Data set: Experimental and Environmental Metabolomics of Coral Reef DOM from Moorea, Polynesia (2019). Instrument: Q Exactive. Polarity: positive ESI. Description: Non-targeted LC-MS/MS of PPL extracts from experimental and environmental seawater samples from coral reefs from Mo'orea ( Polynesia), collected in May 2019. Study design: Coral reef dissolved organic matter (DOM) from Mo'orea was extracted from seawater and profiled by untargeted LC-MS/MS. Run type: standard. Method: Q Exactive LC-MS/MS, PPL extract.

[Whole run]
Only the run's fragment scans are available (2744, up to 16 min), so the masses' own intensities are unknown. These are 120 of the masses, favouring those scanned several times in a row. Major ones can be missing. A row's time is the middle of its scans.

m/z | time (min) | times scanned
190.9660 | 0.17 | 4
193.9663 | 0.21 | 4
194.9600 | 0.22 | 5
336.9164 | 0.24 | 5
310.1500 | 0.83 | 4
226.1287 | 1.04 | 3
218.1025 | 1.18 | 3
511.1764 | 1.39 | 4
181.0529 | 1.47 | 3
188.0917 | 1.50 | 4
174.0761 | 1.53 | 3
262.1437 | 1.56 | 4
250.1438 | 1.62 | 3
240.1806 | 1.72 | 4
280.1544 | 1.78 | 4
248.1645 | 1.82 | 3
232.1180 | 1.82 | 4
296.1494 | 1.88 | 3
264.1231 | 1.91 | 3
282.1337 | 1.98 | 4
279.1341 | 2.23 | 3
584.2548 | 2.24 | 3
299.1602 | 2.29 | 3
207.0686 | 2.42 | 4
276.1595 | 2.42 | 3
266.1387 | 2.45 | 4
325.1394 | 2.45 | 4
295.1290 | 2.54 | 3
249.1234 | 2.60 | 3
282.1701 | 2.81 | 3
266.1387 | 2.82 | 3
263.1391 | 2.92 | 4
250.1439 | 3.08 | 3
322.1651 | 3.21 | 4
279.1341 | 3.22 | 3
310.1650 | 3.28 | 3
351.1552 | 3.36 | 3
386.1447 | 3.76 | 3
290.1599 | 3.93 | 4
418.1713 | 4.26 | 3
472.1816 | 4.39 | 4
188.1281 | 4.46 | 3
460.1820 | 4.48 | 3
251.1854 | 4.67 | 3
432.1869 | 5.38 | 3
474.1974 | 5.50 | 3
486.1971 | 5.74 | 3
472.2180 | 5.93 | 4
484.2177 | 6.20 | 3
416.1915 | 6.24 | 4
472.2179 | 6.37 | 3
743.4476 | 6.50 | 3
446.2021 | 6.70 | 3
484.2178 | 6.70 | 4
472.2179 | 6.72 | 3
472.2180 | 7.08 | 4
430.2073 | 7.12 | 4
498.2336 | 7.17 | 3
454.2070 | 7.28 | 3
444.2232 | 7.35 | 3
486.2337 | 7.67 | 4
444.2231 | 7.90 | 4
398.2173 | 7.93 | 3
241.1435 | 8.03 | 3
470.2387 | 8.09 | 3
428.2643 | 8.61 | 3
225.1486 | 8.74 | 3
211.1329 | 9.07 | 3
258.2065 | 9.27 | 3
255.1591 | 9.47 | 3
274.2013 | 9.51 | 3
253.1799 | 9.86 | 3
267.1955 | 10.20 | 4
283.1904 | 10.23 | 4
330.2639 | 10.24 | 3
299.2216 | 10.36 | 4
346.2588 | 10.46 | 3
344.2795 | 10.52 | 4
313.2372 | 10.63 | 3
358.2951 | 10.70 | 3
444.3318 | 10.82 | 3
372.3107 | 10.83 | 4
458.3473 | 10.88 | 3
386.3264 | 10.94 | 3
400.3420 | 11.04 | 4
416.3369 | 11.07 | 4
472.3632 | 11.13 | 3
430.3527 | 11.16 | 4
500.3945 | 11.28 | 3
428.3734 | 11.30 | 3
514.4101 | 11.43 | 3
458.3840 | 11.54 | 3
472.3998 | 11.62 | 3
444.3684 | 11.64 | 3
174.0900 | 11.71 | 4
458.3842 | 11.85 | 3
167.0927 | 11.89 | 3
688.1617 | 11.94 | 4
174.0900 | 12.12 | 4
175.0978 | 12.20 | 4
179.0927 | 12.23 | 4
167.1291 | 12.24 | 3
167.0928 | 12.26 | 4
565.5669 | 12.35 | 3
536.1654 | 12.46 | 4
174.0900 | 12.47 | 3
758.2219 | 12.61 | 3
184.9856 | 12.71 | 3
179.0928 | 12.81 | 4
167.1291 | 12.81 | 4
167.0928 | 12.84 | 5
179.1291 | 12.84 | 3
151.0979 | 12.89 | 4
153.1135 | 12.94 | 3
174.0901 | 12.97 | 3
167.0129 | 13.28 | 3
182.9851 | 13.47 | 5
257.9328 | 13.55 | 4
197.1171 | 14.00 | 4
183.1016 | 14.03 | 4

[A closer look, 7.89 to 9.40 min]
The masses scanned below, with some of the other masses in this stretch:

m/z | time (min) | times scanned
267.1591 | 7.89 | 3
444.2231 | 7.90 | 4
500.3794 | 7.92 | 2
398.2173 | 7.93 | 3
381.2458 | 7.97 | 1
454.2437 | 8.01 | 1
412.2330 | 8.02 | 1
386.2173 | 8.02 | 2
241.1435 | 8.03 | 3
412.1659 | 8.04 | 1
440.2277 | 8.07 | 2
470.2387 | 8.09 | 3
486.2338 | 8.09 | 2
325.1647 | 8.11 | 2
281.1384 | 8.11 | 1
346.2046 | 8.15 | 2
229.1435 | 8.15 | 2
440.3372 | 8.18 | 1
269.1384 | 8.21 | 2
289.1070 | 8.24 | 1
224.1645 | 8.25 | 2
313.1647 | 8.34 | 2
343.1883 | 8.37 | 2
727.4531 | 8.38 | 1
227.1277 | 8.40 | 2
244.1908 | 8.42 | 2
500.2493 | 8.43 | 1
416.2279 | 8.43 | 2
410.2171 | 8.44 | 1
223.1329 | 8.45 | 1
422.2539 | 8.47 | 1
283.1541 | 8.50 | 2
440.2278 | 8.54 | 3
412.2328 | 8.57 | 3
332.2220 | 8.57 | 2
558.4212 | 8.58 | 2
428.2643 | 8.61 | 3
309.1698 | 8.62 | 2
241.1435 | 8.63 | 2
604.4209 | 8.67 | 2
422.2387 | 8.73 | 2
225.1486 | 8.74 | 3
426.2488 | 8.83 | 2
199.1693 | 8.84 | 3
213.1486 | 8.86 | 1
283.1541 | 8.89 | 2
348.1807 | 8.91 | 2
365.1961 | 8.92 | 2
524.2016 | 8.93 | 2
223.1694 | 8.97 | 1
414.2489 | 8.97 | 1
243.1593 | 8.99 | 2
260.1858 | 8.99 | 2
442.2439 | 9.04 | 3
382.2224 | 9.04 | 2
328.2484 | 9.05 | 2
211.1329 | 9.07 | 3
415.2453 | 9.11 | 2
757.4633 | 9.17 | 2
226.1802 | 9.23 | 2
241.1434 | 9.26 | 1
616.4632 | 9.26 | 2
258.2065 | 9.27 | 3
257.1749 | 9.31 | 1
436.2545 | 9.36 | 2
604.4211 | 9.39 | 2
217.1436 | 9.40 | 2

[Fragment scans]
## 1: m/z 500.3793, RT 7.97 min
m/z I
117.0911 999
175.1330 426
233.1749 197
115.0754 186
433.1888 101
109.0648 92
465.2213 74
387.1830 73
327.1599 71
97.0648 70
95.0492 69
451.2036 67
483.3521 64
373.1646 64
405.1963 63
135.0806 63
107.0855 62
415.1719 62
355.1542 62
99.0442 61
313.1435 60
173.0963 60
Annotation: [M+NH4]+ of C24H50O9; probably PPG (8), CC(O)COC(C)COC(C)COC(C)COC(C)COC(C)COC(C)COC(C)CO or a near isomer. Estimated probability 0.81.
Ranked candidates for C24H50O9 [M+NH4]+:
PPG (8), CC(O)COC(C)COC(C)COC(C)COC(C)COC(C)COC(C)COC(C)CO (0.21)
other (0.79)
Assigned peaks:
95.0492 C6H7O+
97.0648 C6H9O+
99.0442 C5H7O2+
107.0855 C8H11+
109.0648 C7H9O+
115.0754 C6H11O2+
117.0911 C6H13O2+
135.0806 C9H11O+
173.0963 C12H13O+
175.1330 C9H19O3+
233.1749 C12H25O4+
483.3521 C24H51O9+ (loss of NH3)

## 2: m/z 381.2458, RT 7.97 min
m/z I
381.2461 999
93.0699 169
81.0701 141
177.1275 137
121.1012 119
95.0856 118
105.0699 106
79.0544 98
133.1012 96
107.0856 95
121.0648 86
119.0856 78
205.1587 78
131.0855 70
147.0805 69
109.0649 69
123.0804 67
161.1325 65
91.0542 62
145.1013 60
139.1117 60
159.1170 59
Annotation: Ranked ion formulas (unconfirmed): C22H37O3S+, score 0.55. Under C22H37O3S+: assigned ions: 205.1587 C14H21O+, 177.1275 C12H17O+, 161.1325 C12H17+, 159.1170 C12H15+, 147.0805 C10H11O+, 145.1013 C11H13+, 139.1117 C9H15O+, 133.1012 C10H13+, 131.0855 C10H11+, 123.0804 C8H11O+, 121.1012 C9H13+, 121.0648 C8H9O+, 119.0856 C9H11+, 109.0649 C7H9O+, 107.0856 C8H11+, 105.0699 C8H9+, 95.0856 C7H11+, 93.0699 C7H9+, 91.0542 C7H7+, 81.0701 C6H9+, 79.0544 C6H7+. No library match.

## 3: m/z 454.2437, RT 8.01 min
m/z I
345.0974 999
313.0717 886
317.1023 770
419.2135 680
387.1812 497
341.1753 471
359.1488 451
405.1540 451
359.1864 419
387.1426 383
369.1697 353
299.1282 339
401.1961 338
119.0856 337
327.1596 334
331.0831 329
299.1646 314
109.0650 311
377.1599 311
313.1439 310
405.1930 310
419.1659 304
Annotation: Ion C23H36NO8+, likely [M+NH4]+ of C23H32O8; structure open. Much of the strong signal is not assigned to this ion.

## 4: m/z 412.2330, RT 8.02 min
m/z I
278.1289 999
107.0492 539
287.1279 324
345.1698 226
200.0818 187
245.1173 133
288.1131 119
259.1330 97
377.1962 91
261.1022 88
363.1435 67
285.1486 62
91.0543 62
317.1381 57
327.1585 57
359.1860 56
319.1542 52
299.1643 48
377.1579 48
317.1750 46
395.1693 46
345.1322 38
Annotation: Ion formula probably C21H34NO7+.

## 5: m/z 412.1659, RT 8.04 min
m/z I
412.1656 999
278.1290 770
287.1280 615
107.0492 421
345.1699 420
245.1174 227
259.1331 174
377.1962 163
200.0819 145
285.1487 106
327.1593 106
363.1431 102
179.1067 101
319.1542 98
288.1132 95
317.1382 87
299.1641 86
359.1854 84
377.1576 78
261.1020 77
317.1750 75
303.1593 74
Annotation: Coelenteramide, O=C(Cc1ccc(O)cc1)Nc1ncc(-c2ccc(O)cc2)nc1Cc1ccccc1; C25H21N3O3, [M+H]+. No standard was run.

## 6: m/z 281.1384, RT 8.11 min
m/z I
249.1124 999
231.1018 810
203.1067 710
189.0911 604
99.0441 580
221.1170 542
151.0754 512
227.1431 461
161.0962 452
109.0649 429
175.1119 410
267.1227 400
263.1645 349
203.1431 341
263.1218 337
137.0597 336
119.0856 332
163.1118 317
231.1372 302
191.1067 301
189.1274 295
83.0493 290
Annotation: Ion C15H21O5+, likely [M+H]+ of C15H20O5; structure open. Estimated probability 0.87.
Assigned peaks:
83.0493 C5H7O+
99.0441 C5H7O2+
109.0649 C7H9O+
119.0856 C9H11+
137.0597 C8H9O2+
151.0754 C9H11O2+
161.0962 C11H13O+
163.1118 C11H15O+
175.1119 C12H15O+
189.0911 C12H13O2+ (loss of C3H8O3)
189.1274 C13H17O+ (loss of C2H4O4)
191.1067 C12H15O2+ (loss of C3H6O3)
203.1067 C13H15O2+ (loss of C2H6O3)
203.1431 C14H19O+ (loss of CH2O4)
221.1170 C13H17O3+ (loss of C2H4O2)
231.1018 C14H15O3+
249.1124 C14H17O4+ (loss of CH4O)
267.1227 C14H19O5+ (loss of CH2)

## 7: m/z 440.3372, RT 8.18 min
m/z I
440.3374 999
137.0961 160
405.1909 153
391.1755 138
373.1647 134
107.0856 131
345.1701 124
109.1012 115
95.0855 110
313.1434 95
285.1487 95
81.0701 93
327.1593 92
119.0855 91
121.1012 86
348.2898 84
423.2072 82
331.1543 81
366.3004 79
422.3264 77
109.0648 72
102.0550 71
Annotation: Ion formula probably C25H46NO5+. This spectrum alone may not be enough to confirm it.

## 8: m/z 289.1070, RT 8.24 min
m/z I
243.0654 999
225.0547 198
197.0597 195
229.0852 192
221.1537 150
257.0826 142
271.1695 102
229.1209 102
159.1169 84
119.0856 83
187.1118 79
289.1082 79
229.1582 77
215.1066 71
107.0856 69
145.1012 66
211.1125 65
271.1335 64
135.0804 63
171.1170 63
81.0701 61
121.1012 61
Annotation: Ion C16H17O5+, likely [M+H]+ of C16H16O5; structure open. Estimated probability 0.85.
Assigned peaks:
81.0701 C6H9+
107.0856 C8H11+
119.0856 C9H11+
121.1012 C9H13+
135.0804 C9H11O+
145.1012 C11H13+
159.1169 C12H15+
171.1170 C13H15+
187.1118 C13H15O+
197.0597 C13H9O2+ (loss of C3H8O3)
211.1125 C15H15O+ (loss of CH2O4)
215.1066 C14H15O2+ (loss of C2H2O3)
225.0547 C14H9O3+
229.0852 C14H13O3+ (loss of C2H4O2)
243.0654 C14H11O4+ (loss of C2H6O)
289.1082 C16H17O5+ precursor

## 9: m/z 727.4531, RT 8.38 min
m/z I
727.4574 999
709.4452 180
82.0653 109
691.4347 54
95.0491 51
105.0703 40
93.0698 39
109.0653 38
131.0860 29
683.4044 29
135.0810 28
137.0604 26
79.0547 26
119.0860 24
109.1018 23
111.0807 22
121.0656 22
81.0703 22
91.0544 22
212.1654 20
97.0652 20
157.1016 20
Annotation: Small ions: 157.1016 C12H13+, 135.0810 C9H11O+, 131.0860 C10H11+, 119.0860 C9H11+, 111.0807 C7H11O+, 109.0653 C7H9O+, 105.0703 C8H9+, 97.0652 C6H9O+, 95.0491 C6H7O+, 93.0698 C7H9+, 91.0544 C7H7+, 82.0653 C5H8N+, 81.0703 C6H9+, 79.0547 C6H7+. No confident formula. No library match.

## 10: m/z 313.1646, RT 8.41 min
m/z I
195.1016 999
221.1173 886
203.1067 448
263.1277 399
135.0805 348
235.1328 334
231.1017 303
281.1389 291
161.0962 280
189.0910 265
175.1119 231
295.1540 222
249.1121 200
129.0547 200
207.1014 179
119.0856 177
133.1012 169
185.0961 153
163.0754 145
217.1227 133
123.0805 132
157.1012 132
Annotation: Ion C16H25O6+, likely [M+H]+ of C16H24O6; structure open. Estimated probability 0.97.
Assigned peaks:
119.0856 C9H11+
123.0805 C8H11O+
129.0547 C6H9O3+
133.1012 C10H13+
135.0805 C9H11O+
157.1012 C12H13+
161.0962 C11H13O+
163.0754 C10H11O2+
175.1119 C12H15O+
185.0961 C13H13O+
195.1016 C11H15O3+
203.1067 C13H15O2+
207.1014 C12H15O3+
217.1227 C14H17O2+
221.1173 C13H17O3+ (loss of C3H8O3)
231.1017 C14H15O3+
235.1328 C14H19O3+ (loss of C2H6O3)
249.1121 C14H17O4+
263.1277 C15H19O4+
281.1389 C15H21O5+ (loss of CH4O)
295.1540 C16H23O5+ (loss of H2O)

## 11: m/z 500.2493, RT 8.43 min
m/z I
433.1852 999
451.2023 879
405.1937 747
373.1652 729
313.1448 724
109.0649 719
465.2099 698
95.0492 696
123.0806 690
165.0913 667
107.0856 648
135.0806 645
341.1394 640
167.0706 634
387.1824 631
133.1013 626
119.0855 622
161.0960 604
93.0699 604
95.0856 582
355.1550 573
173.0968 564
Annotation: Ion C24H38NO10+, likely [M+NH4]+ of C24H34O10; structure open. Estimated probability 0.97.
Assigned peaks:
93.0699 C7H9+
95.0492 C6H7O+
95.0856 C7H11+
107.0856 C8H11+
109.0649 C7H9O+
119.0855 C9H11+
123.0806 C8H11O+
133.1013 C10H13+
135.0806 C9H11O+
161.0960 C11H13O+
165.0913 C10H13O2+
167.0706 C9H11O3+
173.0968 C12H13O+
355.1550 C21H23O5+
373.1652 C21H25O6+
433.1852 C23H29O8+

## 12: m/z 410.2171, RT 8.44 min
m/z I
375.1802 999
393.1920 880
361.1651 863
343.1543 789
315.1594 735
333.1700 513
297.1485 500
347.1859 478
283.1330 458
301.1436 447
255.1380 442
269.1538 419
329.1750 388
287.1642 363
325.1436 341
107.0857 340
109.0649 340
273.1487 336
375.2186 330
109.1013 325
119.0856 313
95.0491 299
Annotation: Ion C21H32NO7+, likely [M+NH4]+ of C21H28O7; structure open. Estimated probability 0.96.
Assigned peaks:
95.0491 C6H7O+
107.0857 C8H11+
109.0649 C7H9O+
109.1013 C8H13+
119.0856 C9H11+
269.1538 C18H21O2+
273.1487 C17H21O3+
283.1330 C18H19O3+
287.1642 C18H23O3+
297.1485 C19H21O3+
301.1436 C18H21O4+
315.1594 C19H23O4+
325.1436 C20H21O4+
329.1750 C20H25O4+
333.1700 C19H25O5+ (loss of C2H7NO2)
343.1543 C20H23O5+
347.1859 C20H27O5+ (loss of CH5NO2)
361.1651 C20H25O6+
375.1802 C21H27O6+ (loss of H2O + NH3)
393.1920 C21H29O7+ (loss of NH3)

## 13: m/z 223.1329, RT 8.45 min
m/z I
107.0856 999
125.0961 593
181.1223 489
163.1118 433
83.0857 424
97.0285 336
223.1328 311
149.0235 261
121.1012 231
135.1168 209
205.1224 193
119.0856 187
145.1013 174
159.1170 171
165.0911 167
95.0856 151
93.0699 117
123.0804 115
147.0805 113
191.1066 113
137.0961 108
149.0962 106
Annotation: The ion is C13H19O3+. Estimated probability 1.00.
Assigned peaks:
83.0857 C6H11+
93.0699 C7H9+
95.0856 C7H11+
97.0285 C5H5O2+
107.0856 C8H11+
119.0856 C9H11+
121.1012 C9H13+
123.0804 C8H11O+
125.0961 C8H13O+ (loss of C5H6O2)
135.1168 C10H15+ (loss of C3H4O3)
137.0961 C9H13O+ (loss of C4H6O2)
145.1013 C11H13+ (loss of C2H6O3)
147.0805 C10H11O+ (loss of C3H8O2)
149.0962 C10H13O+ (loss of C3H6O2)
159.1170 C12H15+ (loss of CH2O2 + H2O)
163.1118 C11H15O+ (loss of C2H4O2)
165.0911 C10H13O2+ (loss of C3H6O)
181.1223 C11H17O2+ (loss of C2H2O)
191.1066 C12H15O2+ (loss of CH4O)
205.1224 C13H17O2+ (loss of H2O)
223.1328 C13H19O3+ precursor

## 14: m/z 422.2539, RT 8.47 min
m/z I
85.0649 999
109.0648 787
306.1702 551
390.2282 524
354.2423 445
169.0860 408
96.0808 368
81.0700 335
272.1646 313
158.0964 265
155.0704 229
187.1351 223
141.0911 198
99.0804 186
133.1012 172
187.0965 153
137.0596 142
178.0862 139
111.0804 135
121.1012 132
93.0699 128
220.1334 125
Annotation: Ion formula probably C23H36NO6+. Estimated probability 0.88.
Assigned peaks:
81.0700 C6H9+
85.0649 C5H9O+
93.0699 C7H9+
96.0808 C6H10N+
99.0804 C6H11O+
109.0648 C7H9O+
111.0804 C7H11O+
121.1012 C9H13+
133.1012 C10H13+
137.0596 C8H9O2+
141.0911 C8H13O2+
155.0704 C8H11O3+
158.0964 C11H12N+
169.0860 C9H13O3+
178.0862 C10H12NO2+
187.0965 C9H15O4+
187.1351 C13H17N+•
220.1334 C13H18NO2+
272.1646 C17H22NO2+
306.1702 C17H24NO4+
390.2282 C22H32NO5+ (loss of CH4O)

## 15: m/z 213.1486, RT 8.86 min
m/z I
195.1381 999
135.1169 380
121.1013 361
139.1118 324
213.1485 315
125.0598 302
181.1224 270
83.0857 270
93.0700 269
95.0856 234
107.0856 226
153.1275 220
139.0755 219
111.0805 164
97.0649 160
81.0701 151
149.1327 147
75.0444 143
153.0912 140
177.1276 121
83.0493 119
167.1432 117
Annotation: Ion C12H21O3+, likely [M+H]+ of C12H20O3; structure open. Estimated probability 0.85.
Assigned peaks:
75.0444 C3H7O2+
81.0701 C6H9+
83.0493 C5H7O+
83.0857 C6H11+
93.0700 C7H9+
95.0856 C7H11+
97.0649 C6H9O+
107.0856 C8H11+
111.0805 C7H11O+
121.1013 C9H13+ (loss of C3H8O3)
125.0598 C7H9O2+ (loss of C5H12O)
135.1169 C10H15+ (loss of C2H6O3)
139.0755 C8H11O2+ (loss of C4H10O)
139.1118 C9H15O+ (loss of C3H6O2)
149.1327 C11H17+ (loss of CH2O2 + H2O)
153.0912 C9H13O2+ (loss of C3H8O)
153.1275 C10H17O+ (loss of C2H4O2)
167.1432 C11H19O+ (loss of CH2O2)
177.1276 C12H17O+ (loss of 2 H2O)
181.1224 C11H17O2+ (loss of CH4O)
195.1381 C12H19O2+ (loss of H2O)
213.1485 C12H21O3+ precursor

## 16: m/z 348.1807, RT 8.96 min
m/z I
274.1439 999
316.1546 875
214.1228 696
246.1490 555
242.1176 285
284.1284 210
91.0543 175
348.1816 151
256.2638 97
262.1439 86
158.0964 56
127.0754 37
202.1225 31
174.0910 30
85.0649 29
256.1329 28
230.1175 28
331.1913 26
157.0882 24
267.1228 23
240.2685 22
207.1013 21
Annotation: Ion C19H26NO5+, likely [M+H]+ of C19H25NO5; structure open. Estimated probability 0.98.
Assigned peaks:
91.0543 C7H7+
158.0964 C11H12N+
214.1228 C14H16NO+
242.1176 C15H16NO2+
246.1490 C15H20NO2+
262.1439 C15H20NO3+ (loss of C4H6O2)
274.1439 C16H20NO3+ (loss of C3H6O2)
284.1284 C17H18NO3+
316.1546 C18H22NO4+ (loss of CH4O)
348.1816 C19H26NO5+ precursor

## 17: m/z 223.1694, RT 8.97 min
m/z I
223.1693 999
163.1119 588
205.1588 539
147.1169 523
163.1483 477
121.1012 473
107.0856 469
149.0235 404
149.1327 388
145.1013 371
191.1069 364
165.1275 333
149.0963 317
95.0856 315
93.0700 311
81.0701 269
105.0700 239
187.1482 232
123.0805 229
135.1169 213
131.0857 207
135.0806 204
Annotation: The ion is C14H23O2+. Estimated probability 1.00.
Assigned peaks:
81.0701 C6H9+
93.0700 C7H9+
95.0856 C7H11+
105.0700 C8H9+
107.0856 C8H11+
121.1012 C9H13+
123.0805 C8H11O+
135.0806 C9H11O+ (loss of C5H12O)
135.1169 C10H15+ (loss of C4H8O2)
145.1013 C11H13+
147.1169 C11H15+ (loss of C3H8O2)
149.0963 C10H13O+ (loss of C4H10O)
149.1327 C11H17+ (loss of C3H6O2)
163.1119 C11H15O+ (loss of C3H8O)
163.1483 C12H19+ (loss of C2H4O2)
165.1275 C11H17O+ (loss of C3H6O)
187.1482 C14H19+ (loss of 2 H2O)
205.1588 C14H21O+ (loss of H2O)
223.1693 C14H23O2+ precursor

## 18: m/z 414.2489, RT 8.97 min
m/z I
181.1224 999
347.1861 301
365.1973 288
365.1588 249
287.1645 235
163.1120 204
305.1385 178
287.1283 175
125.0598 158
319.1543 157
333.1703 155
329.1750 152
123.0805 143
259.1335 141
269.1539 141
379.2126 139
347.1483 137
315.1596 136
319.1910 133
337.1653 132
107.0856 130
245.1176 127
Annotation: Ion C21H36NO7+, likely [M+NH4]+ of C21H32O7; structure open. Estimated probability 0.98.
Assigned peaks:
107.0856 C8H11+
123.0805 C8H11O+
125.0598 C7H9O2+
163.1120 C11H15O+
181.1224 C11H17O2+
269.1539 C18H21O2+
287.1645 C18H23O3+
315.1596 C19H23O4+
319.1543 C18H23O5+
319.1910 C19H27O4+
329.1750 C20H25O4+
333.1703 C19H25O5+
337.1653 C18H25O6+
347.1861 C20H27O5+
379.2126 C21H31O6+ (loss of H2O + NH3)

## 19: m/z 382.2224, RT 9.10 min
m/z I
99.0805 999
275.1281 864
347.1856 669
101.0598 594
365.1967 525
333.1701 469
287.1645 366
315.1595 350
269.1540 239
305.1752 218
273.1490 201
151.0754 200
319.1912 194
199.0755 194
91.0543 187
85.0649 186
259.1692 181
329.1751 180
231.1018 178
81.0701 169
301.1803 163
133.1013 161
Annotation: Ion C20H32NO6+, likely [M+NH4]+ of C20H28O6; structure open. Estimated probability 0.99.
Assigned peaks:
81.0701 C6H9+
85.0649 C5H9O+
91.0543 C7H7+
99.0805 C6H11O+
101.0598 C5H9O2+
133.1013 C10H13+
151.0754 C9H11O2+
199.0755 C13H11O2+
259.1692 C17H23O2+
269.1540 C18H21O2+
273.1490 C17H21O3+
287.1645 C18H23O3+
301.1803 C19H25O3+
305.1752 C18H25O4+ (loss of C2H7NO2)
315.1595 C19H23O4+
319.1912 C19H27O4+ (loss of CH5NO2)
329.1751 C20H25O4+ (loss of 2 H2O + NH3)
333.1701 C19H25O5+
347.1856 C20H27O5+ (loss of H2O + NH3)
365.1967 C20H29O6+ (loss of NH3)

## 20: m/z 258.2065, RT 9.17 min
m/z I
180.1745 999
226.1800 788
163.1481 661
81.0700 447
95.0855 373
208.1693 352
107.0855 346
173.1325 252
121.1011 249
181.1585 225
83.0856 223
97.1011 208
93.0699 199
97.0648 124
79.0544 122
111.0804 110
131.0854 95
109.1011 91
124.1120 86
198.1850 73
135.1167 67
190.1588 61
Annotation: The ion is C14H28NO3+. Estimated probability 1.00.
Assigned peaks:
79.0544 C6H7+
81.0700 C6H9+
83.0856 C6H11+
93.0699 C7H9+
95.0855 C7H11+
97.0648 C6H9O+
97.1011 C7H13+
107.0855 C8H11+
109.1011 C8H13+
111.0804 C7H11O+
121.1011 C9H13+
124.1120 C8H14N+
131.0854 C10H11+
135.1167 C10H15+
163.1481 C12H19+
173.1325 C13H17+
180.1745 C12H22N+ (loss of C2H6O3)
181.1585 C12H21O+ (loss of C2H7NO2)
190.1588 C13H20N+
198.1850 C12H24NO+ (loss of C2H4O2)
208.1693 C13H22NO+
226.1800 C13H24NO2+ (loss of CH4O)

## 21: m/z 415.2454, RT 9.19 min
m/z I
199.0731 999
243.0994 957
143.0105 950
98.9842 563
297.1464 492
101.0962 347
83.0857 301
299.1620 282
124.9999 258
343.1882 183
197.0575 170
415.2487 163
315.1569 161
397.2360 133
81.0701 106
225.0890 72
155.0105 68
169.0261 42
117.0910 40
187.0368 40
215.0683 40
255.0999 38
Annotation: [M+H]+ of C18H39O8P; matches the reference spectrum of CCCCOCCOP(=O)(OCCOCCCC)OCCOCCC(C)O.
Assigned peaks:
81.0701 C6H9+
83.0857 C6H11+
98.9842 H4O4P+
101.0962 C6H13O+
117.0910 C6H13O2+
124.9999 C2H6O4P+
143.0105 C2H8O5P+
155.0105 C3H8O5P+
169.0261 C4H10O5P+
187.0368 C4H12O6P+
197.0575 C6H14O5P+
199.0731 C6H16O5P+
215.0683 C6H16O6P+
225.0890 C8H18O5P+
243.0994 C8H20O6P+
255.0999 C9H20O6P+
297.1464 C12H26O6P+
299.1620 C12H28O6P+
315.1569 C12H28O7P+
343.1882 C14H32O7P+ (loss of C4H8O)
397.2360 C18H38O7P+ (loss of H2O)
415.2487 C18H40O8P+ precursor

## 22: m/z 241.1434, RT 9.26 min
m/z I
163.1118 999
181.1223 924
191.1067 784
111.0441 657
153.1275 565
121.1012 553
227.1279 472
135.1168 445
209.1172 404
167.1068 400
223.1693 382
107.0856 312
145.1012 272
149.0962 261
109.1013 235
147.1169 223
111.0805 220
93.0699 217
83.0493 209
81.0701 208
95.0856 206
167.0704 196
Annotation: The ion is C13H21O4+. Estimated probability 0.99.
Assigned peaks:
81.0701 C6H9+
83.0493 C5H7O+
93.0699 C7H9+
95.0856 C7H11+
107.0856 C8H11+
109.1013 C8H13+
111.0441 C6H7O2+
111.0805 C7H11O+
121.1012 C9H13+
135.1168 C10H15+
145.1012 C11H13+
147.1169 C11H15+ (loss of C2H6O4)
149.0962 C10H13O+ (loss of C3H8O3)
153.1275 C10H17O+ (loss of C3H4O3)
163.1118 C11H15O+ (loss of C2H6O3)
167.0704 C9H11O3+ (loss of C4H10O)
167.1068 C10H15O2+ (loss of C3H6O2)
181.1223 C11H17O2+ (loss of C2H4O2)
191.1067 C12H15O2+
209.1172 C12H17O3+ (loss of CH4O)
227.1279 C12H19O4+ (loss of CH2)

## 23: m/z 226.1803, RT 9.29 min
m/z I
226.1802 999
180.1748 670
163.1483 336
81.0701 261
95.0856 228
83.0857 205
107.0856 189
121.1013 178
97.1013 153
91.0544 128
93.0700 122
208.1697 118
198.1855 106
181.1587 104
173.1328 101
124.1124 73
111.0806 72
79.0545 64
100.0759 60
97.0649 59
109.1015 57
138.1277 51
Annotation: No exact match. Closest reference: Brassylic acid, O=C(O)CCCCCCCCCCCC(=O)O ([M+H-H2O]+ 227.1642), shifted by -0.9840 (+HN -O). (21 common, 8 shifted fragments) Ion formula C13H24NO2+. Likely change: O replaced by NH (such as acid to amide). The formula is firmer than the structure.
Assigned peaks:
79.0545 C6H7+
81.0701 C6H9+
83.0857 C6H11+
91.0544 C7H7+
93.0700 C7H9+
95.0856 C7H11+
97.0649 C6H9O+
97.1013 C7H13+
100.0759 C5H10NO+
107.0856 C8H11+
109.1015 C8H13+
111.0806 C7H11O+
121.1013 C9H13+
124.1124 C8H14N+
138.1277 C9H16N+ (loss of C4H8O2)
163.1483 C12H19+ (loss of CH5NO2)
173.1328 C13H17+ (loss of 2 H2O + NH3)
180.1748 C12H22N+ (loss of CH2O2)
181.1587 C12H21O+ (loss of CH3NO)
208.1697 C13H22NO+ (loss of H2O)
226.1802 C13H24NO2+ precursor

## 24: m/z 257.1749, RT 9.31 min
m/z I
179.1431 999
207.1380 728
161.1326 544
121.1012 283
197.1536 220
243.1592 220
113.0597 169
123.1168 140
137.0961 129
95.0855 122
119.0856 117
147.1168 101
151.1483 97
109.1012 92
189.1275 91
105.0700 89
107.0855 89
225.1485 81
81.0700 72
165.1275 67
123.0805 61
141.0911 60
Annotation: The ion is C14H25O4+. Estimated probability 1.00.
Assigned peaks:
81.0700 C6H9+
95.0855 C7H11+
105.0700 C8H9+
107.0855 C8H11+
109.1012 C8H13+
113.0597 C6H9O2+
119.0856 C9H11+
121.1012 C9H13+
123.0805 C8H11O+
123.1168 C9H15+
137.0961 C9H13O+
141.0911 C8H13O2+
147.1168 C11H15+
151.1483 C11H19+
161.1326 C12H17+
165.1275 C11H17O+ (loss of C3H8O3)
179.1431 C12H19O+ (loss of C2H6O3)
189.1275 C13H17O+
197.1536 C12H21O2+ (loss of C2H4O2)
207.1380 C13H19O2+
225.1485 C13H21O3+ (loss of CH4O)
243.1592 C13H23O4+ (loss of CH2)

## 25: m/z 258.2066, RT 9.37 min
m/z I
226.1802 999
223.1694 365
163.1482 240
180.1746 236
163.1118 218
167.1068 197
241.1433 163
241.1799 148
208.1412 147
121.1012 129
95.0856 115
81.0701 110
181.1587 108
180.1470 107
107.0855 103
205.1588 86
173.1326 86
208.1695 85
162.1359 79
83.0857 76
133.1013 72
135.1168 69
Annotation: The ion is C14H28NO3+. Estimated probability 1.00.
Assigned peaks:
81.0701 C6H9+
83.0857 C6H11+
95.0856 C7H11+
107.0855 C8H11+
121.1012 C9H13+
133.1013 C10H13+
135.1168 C10H15+
163.1118 C11H15O+
163.1482 C12H19+
173.1326 C13H17+
180.1746 C12H22N+ (loss of C2H6O3)
181.1587 C12H21O+ (loss of C2H7NO2)
205.1588 C14H21O+ (loss of 2 H2O + NH3)
208.1695 C13H22NO+
223.1694 C14H23O2+ (loss of H2O + NH3)
226.1802 C13H24NO2+ (loss of CH4O)
241.1799 C14H25O3+ (loss of NH3)

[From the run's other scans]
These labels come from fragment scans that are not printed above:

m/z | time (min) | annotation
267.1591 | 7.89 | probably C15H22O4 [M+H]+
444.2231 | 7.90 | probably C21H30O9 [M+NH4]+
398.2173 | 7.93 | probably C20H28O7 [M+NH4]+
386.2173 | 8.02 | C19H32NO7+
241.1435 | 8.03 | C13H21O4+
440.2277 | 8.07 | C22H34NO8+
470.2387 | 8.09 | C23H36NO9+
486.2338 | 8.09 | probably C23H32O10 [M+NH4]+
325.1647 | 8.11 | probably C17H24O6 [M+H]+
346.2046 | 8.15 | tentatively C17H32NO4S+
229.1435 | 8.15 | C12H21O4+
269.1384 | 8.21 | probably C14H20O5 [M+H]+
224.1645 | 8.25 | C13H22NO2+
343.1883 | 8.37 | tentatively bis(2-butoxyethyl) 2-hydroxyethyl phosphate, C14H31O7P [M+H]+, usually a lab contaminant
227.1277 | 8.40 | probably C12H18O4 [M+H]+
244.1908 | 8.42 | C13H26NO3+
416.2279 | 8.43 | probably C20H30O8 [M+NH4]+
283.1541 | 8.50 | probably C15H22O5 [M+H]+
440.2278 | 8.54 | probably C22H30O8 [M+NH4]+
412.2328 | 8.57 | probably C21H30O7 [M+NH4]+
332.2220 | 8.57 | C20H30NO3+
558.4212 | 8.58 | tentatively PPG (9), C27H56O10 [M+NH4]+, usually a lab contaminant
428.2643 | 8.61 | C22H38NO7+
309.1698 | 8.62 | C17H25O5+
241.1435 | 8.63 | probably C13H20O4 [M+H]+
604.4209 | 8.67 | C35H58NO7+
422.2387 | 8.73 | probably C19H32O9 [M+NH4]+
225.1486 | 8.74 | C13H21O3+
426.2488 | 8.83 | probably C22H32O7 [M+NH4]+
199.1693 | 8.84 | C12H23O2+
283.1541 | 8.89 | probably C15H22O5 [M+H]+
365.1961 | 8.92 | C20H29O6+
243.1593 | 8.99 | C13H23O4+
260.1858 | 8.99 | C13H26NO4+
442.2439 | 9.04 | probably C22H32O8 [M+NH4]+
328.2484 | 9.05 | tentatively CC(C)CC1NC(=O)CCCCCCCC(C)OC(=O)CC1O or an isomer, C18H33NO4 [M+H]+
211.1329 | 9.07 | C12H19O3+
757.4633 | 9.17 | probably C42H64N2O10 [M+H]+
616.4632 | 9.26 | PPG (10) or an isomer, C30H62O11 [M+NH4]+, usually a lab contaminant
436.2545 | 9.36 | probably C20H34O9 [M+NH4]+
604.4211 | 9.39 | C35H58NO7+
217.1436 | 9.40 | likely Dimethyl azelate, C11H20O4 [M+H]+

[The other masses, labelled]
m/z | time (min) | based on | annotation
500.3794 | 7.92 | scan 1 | likely PPG (8) or an isomer, C24H50O9 [M+NH4]+, usually a lab contaminant
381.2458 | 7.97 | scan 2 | not assigned
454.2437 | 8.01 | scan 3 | probably C23H32O8 [M+NH4]+ (the spectrum may be mixed)
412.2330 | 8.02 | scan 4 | tentatively C21H34NO7+
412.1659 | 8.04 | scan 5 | likely Coelenteramide, C25H21N3O3 [M+H]+
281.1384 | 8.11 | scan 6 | probably C15H20O5 [M+H]+
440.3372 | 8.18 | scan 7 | tentatively C25H46NO5+
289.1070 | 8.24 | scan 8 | probably C16H16O5 [M+H]+
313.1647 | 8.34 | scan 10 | probably C16H24O6 [M+H]+
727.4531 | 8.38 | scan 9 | not assigned
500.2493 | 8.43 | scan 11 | probably C24H34O10 [M+NH4]+
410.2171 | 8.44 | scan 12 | probably C21H28O7 [M+NH4]+
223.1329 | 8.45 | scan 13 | C13H19O3+
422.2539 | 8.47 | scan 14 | tentatively C23H36NO6+
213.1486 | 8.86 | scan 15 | probably C12H20O3 [M+H]+
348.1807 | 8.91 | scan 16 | probably C19H25NO5 [M+H]+
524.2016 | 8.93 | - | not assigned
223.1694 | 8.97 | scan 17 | C14H23O2+
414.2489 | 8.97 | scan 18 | probably C21H32O7 [M+NH4]+
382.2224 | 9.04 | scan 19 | probably C20H28O6 [M+NH4]+
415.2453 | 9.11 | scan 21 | putatively CCCCOCCOP(=O)(OCCOCCCC)OCCOCCC(C)O, C18H39O8P [M+H]+, usually a lab contaminant
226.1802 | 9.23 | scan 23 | C13H24NO2+
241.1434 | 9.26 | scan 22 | C13H21O4+
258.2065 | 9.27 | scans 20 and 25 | C14H28NO3+
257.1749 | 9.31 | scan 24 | C14H25O4+